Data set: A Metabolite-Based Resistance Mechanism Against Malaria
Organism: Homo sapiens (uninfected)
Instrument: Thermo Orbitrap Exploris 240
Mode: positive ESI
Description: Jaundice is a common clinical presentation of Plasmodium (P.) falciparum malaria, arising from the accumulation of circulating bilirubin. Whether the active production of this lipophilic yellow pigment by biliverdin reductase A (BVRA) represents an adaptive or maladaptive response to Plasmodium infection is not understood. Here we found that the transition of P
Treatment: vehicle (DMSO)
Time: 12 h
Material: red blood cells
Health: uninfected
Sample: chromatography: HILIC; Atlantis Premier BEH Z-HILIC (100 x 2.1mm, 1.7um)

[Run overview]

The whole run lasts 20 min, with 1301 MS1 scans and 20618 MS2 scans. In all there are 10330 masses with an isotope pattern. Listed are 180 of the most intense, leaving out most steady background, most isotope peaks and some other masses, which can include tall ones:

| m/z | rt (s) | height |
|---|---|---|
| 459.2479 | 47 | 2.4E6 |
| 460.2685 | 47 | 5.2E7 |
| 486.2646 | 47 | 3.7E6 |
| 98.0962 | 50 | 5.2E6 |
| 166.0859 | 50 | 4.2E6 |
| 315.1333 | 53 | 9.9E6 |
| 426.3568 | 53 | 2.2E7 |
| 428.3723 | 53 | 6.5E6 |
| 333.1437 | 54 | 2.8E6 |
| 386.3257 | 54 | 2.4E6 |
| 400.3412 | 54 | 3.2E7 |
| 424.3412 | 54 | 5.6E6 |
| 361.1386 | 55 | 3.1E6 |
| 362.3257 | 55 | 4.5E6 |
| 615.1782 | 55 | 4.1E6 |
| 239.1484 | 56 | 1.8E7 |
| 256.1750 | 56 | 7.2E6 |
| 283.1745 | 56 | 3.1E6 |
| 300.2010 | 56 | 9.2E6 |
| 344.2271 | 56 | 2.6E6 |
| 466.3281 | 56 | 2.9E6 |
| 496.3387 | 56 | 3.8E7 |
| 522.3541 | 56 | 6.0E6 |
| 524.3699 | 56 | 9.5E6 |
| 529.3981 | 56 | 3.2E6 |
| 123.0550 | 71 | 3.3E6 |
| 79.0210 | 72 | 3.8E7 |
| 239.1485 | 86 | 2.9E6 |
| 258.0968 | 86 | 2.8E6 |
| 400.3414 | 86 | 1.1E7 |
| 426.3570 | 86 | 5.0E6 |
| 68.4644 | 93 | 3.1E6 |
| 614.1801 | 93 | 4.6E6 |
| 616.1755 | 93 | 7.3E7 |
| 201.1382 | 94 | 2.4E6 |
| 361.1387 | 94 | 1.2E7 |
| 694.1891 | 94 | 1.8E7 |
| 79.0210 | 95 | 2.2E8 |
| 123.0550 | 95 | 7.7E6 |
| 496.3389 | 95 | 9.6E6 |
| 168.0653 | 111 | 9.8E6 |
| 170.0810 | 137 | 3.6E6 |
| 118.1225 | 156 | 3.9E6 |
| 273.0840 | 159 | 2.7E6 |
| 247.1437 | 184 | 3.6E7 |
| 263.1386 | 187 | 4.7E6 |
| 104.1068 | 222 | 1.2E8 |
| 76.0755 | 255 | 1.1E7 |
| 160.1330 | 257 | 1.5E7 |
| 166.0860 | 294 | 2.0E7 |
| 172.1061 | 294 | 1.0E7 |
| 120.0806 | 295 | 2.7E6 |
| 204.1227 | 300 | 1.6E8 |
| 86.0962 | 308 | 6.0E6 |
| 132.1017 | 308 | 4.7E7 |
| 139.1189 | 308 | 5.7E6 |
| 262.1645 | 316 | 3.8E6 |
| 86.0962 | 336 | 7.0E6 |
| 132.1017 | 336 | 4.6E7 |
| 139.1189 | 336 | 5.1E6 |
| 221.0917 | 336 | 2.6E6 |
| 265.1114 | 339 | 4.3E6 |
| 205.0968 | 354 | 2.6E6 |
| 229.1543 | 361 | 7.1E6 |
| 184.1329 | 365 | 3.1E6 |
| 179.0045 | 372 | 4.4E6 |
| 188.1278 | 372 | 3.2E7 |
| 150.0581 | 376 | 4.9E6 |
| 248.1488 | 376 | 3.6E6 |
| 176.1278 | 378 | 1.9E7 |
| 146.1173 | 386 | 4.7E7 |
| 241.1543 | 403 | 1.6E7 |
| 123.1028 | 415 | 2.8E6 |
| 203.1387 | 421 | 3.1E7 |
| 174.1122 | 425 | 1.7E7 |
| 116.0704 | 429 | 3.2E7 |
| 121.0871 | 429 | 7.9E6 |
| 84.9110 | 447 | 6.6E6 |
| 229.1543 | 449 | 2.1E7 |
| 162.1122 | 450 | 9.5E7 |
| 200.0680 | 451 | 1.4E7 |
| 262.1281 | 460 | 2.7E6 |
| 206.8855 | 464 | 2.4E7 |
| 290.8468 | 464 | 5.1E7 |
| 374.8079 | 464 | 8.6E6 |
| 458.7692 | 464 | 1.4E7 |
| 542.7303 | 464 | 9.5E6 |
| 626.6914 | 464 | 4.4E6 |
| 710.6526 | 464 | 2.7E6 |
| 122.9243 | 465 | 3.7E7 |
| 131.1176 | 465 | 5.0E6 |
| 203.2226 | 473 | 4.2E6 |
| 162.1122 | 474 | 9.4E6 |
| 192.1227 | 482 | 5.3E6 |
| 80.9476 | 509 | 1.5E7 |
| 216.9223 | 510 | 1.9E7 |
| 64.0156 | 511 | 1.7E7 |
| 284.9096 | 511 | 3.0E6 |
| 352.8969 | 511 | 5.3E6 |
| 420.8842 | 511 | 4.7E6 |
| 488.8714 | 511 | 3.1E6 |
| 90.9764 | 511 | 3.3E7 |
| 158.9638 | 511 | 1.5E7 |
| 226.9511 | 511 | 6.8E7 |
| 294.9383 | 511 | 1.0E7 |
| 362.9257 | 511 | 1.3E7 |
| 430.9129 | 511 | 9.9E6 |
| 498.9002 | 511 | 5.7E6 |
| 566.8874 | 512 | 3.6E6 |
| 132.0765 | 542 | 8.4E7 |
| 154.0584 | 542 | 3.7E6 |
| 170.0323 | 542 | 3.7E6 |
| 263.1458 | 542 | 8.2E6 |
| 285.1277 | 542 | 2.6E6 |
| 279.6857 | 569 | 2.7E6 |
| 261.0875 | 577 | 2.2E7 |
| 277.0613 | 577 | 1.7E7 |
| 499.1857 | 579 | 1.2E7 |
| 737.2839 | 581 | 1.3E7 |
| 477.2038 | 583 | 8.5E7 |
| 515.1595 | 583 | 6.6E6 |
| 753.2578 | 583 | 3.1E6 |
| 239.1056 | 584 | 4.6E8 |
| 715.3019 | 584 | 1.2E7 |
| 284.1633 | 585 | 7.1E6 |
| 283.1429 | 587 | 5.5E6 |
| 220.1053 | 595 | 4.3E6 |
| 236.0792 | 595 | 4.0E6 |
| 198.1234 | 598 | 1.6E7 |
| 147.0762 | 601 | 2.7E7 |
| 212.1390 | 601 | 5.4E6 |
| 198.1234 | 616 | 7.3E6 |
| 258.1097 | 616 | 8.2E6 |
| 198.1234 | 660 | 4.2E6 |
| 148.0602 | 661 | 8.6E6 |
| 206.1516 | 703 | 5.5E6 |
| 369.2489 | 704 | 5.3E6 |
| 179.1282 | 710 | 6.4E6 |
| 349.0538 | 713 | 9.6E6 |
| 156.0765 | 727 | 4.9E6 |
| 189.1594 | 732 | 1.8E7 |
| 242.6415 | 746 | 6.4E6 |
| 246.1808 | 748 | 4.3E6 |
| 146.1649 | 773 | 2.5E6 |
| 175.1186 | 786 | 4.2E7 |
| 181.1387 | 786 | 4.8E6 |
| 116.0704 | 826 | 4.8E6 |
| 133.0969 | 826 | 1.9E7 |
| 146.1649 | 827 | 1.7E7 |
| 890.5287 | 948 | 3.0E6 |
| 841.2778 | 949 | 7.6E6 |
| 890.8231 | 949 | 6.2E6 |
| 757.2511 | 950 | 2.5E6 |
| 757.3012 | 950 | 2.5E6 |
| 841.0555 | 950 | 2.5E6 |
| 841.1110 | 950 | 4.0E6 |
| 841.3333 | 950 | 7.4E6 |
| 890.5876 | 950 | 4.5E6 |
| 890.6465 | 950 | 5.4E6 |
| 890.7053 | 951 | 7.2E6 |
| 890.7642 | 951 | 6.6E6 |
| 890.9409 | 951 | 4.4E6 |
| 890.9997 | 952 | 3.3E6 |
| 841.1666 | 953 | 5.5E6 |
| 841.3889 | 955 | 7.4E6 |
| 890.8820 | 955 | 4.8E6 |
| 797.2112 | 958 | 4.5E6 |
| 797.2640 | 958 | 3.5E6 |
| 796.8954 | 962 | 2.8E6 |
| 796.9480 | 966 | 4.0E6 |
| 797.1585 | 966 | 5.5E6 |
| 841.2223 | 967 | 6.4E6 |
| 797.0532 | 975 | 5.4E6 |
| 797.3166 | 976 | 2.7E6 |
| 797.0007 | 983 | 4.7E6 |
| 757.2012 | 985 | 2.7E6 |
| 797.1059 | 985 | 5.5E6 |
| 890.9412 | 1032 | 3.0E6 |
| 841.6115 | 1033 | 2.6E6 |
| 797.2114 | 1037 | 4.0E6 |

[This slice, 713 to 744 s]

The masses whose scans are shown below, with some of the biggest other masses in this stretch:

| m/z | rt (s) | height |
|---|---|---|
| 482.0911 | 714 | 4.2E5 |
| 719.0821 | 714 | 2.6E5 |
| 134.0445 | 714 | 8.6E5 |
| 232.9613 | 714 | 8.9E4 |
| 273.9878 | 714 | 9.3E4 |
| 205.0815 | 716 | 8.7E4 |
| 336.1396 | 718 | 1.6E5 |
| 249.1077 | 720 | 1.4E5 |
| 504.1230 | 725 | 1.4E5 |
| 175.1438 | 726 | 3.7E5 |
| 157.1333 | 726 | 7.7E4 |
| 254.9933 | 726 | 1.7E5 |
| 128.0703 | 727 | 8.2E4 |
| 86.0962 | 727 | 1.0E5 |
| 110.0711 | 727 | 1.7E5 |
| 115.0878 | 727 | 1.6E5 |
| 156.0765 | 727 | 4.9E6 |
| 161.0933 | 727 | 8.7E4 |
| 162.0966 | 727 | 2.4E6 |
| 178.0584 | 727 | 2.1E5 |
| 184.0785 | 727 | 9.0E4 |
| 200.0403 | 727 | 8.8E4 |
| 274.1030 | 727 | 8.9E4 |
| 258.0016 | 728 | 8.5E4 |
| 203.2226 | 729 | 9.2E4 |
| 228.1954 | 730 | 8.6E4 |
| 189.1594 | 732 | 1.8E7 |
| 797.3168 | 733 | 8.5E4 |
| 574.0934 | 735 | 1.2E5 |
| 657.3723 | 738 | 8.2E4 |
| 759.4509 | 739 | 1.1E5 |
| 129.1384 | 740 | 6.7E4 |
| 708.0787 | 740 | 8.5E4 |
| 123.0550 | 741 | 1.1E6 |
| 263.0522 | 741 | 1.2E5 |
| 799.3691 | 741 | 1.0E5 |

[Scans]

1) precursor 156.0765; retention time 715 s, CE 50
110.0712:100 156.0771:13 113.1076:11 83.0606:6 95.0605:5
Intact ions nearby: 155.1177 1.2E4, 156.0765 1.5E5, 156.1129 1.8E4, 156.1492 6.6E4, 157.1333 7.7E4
[M+H]+ of C6H9N3O2; a weak lead is histidine, NC(Cc1c[nH]cn1)C(=O)O or something close to it. Likely class: Carboxylic acids and derivatives.
Structure candidates for C6H9N3O2 [M+H]+, most likely first:
  histidine, NC(Cc1c[nH]cn1)C(=O)O: 0.47
  none of these: 0.53
Peaks:
  83.0606: C4H7N2+ loss of C2H3NO2
  95.0605: C5H7N2+ loss of CH3NO2
  110.0712: C5H8N3+ loss of CH2O2
  156.0771: C6H10N3O2+ (precursor)

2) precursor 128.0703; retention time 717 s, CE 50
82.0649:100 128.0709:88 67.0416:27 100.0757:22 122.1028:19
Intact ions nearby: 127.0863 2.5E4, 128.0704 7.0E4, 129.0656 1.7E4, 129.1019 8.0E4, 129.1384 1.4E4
Likely formula C6H9NO2 ([M+H]+, ion C6H10NO2+). Likely class: Carboxylic acids and derivatives.
Structure candidates for C6H9NO2 [M+H]+, most likely first:
  Baikiain, O=C(O)C1CC=CCN1: 0.07
  7-methyl-2-oxa-5-azabicyclo[2.2.1]heptan-3-one, CC1C2CNC1C(=O)O2: 0.04
  none of these: 0.89
Peaks:
  82.0649: C5H8N+ loss of CH2O2
  100.0757: C5H10NO+ loss of CO
  128.0709: C6H10NO2+ (precursor)

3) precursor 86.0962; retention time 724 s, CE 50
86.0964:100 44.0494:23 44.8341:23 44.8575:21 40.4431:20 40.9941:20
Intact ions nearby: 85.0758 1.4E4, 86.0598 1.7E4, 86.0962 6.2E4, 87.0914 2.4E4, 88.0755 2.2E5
The ion is C5H12N+. A better scan would help confirm this.

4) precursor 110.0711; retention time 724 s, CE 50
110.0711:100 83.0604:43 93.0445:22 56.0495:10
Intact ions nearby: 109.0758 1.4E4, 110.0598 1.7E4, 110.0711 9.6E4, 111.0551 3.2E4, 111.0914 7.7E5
The ion is C5H8N3+. Possibly formed in the source.
Peaks:
  56.0495: C3H6N+ loss of C2H2N2
  83.0604: C4H7N2+ loss of HCN
  93.0445: C5H5N2+ loss of NH3
  110.0711: C5H8N3+ (precursor)

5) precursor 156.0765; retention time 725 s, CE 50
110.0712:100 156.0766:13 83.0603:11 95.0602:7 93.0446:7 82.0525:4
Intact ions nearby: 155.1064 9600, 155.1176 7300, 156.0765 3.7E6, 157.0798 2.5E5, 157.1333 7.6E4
[M+H]+, C6H9N3O2, NC(Cc1cnc[nH]1)C(=O)O, histidine [level 2]. Belongs to Carboxylic acids and derivatives.
Peaks:
  83.0603: C4H7N2+ (*Cc1cnc[nH]1)
  93.0446: C5H5N2+ loss of CH5NO2
  95.0602: C5H7N2+ loss of CH3NO2
  110.0712: C5H8N3+ histidine immonium
  156.0766: C6H10N3O2+ (precursor)

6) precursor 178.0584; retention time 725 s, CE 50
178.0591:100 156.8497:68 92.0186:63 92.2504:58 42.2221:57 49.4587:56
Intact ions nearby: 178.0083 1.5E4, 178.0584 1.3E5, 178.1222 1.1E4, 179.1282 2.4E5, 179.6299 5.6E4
Elutes with scan 5, and together they fit one molecule, C6H9N3O2, as [M+H]+ there and [M+Na]+ here. That would make the ion C6H9N3NaO2+.

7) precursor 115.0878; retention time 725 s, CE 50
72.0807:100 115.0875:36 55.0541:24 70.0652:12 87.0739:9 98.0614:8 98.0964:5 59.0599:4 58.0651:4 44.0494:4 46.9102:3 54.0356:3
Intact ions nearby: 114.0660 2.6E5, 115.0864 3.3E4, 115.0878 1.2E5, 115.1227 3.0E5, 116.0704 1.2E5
Small ions: 72.0807 C4H10N+, 70.0652 C4H8N+, 55.0541 C4H7+. The spectrum may be mixed.

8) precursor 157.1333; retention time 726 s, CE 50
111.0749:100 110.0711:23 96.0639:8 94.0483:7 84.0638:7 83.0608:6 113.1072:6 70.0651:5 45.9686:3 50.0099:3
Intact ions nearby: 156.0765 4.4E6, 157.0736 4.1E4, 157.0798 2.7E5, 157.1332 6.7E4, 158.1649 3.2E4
Ion formula probably C8H17N2O+. A better scan would help confirm this. Some main peaks are unassigned, so the spectrum may be mixed. The spectrum may be mixed.

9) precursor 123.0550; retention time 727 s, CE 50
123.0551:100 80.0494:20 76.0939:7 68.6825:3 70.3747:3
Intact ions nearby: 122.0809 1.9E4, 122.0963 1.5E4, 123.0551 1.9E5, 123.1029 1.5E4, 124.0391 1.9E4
Likely formula C6H6N2O ([M+H]+, ion C6H7N2O+). A better scan would help confirm this.
Structure candidates for C6H6N2O [M+H]+, most likely first:
  Nicotinamide, NC(=O)c1cccnc1: 0.39
  Isonicotinamide, NC(=O)c1ccncc1: 0.06
  none of these: 0.55
Peaks:
  80.0494: C5H6N+ loss of HNCO
  123.0551: C6H7N2O+ (precursor)

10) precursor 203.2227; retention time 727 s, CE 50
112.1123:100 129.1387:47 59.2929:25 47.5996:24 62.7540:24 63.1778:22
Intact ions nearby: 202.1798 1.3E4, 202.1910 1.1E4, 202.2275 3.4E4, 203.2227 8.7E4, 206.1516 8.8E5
The ion is C10H27N4+. Some main peaks are unassigned, so the spectrum may be mixed.

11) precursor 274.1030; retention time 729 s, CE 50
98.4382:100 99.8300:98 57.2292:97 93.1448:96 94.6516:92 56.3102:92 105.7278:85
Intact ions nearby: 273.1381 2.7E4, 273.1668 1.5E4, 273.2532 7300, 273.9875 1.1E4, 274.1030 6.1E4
The ion is C10H16N3O6+. A better scan would help confirm this. Some main peaks are unassigned, so the spectrum may be mixed.

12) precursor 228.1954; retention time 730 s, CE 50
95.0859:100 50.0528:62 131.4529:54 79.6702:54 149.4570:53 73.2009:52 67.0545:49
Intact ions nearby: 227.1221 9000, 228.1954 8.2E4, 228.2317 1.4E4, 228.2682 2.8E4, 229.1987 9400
The ion is C13H26NO2+. Some main peaks are unassigned, so the spectrum may be mixed.

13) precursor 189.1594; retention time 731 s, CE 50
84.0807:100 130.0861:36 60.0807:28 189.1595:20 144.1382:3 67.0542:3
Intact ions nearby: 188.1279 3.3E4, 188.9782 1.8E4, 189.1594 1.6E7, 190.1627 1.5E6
C9H20N2O2, seen as [M+H]+. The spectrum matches Nepsilon,nepsilon,nepsilon-trimethyllysine, C[N+](C)(C)CCCCC(N)C(=O)[O-] (MSI level 2).
Peaks:
  60.0807: C3H10N+ protonated trimethylamine
  67.0542: C5H7+
  84.0807: C5H10N+
  130.0861: C6H12NO2+ loss of C3H9N
  144.1382: C8H18NO+ loss of CH3NO
  189.1595: C9H21N2O2+ (precursor)

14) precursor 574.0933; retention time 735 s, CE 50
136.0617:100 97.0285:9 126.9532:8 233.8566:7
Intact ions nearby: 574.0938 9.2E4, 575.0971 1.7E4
The ion is C16H26N5O14P2+.
Peaks:
  97.0285: C5H5O2+
  136.0617: C5H6N5+

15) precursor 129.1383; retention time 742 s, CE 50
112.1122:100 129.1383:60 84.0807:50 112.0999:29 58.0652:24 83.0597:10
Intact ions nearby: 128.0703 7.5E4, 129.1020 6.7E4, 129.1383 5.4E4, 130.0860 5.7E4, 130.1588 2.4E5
The ion is C7H17N2+. Likely class: Organonitrogen compounds. Possibly formed in the source.
Peaks:
  58.0652: C3H8N+ loss of C4H9N
  84.0807: C5H10N+ loss of C2H7N
  112.1122: C7H14N+ loss of NH3
  129.1383: C7H17N2+ (precursor)

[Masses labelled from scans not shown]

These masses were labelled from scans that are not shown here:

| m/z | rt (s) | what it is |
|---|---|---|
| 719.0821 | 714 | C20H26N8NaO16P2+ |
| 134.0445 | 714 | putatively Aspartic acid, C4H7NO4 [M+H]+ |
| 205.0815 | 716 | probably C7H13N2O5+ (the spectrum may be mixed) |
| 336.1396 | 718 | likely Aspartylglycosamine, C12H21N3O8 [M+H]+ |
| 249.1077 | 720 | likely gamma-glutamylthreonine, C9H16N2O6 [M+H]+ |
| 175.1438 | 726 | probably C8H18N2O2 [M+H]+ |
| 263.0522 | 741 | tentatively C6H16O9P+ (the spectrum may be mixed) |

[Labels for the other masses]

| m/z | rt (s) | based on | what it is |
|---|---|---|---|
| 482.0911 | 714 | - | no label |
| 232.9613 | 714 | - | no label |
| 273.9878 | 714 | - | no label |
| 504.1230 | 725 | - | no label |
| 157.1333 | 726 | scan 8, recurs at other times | tentatively C8H17N2O+ (the spectrum may be mixed) (perhaps background, or a peak's tail) |
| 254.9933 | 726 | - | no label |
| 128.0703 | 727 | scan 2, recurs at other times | probably C6H9NO2 [M+H]+ (perhaps background, or a peak's tail) |
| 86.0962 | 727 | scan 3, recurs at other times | probably C5H12N+ (perhaps background, or a peak's tail) |
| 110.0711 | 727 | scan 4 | C5H8N3+ |
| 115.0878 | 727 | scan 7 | no label |
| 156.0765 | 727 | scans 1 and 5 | putatively histidine, C6H9N3O2 [M+H]+ |
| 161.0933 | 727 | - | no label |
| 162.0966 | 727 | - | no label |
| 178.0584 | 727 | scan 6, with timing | probably [M+Na]+ of the molecule that gives 156.0765 (putatively histidine) |
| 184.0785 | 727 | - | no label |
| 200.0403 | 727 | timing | probably [M+2Na-H]+ of the molecule that gives 156.0765 (putatively histidine) |
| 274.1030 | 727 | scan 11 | probably C10H16N3O6+ (the spectrum may be mixed) |
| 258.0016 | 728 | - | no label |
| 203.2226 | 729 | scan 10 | probably C10H27N4+ (the spectrum may be mixed) |
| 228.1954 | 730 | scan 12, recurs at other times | probably C13H26NO2+ (the spectrum may be mixed) (perhaps background, or a peak's tail) |
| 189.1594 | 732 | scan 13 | putatively Nepsilon,nepsilon,nepsilon-trimethyllysine, C9H20N2O2 [M+H]+ |
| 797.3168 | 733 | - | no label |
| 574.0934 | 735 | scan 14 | C16H26N5O14P2+ |
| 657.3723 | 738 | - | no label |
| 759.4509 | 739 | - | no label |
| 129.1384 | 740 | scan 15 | C7H17N2+ |
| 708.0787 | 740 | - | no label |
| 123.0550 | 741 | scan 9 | probably C6H6N2O [M+H]+ |
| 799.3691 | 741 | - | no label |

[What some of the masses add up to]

- At 727 s, 3 masses probably come from one molecule, putatively histidine (C6H9N3O2): 156.0765 [M+H]+, 178.0584 [M+Na]+ and 200.0403 [M+2Na-H]+.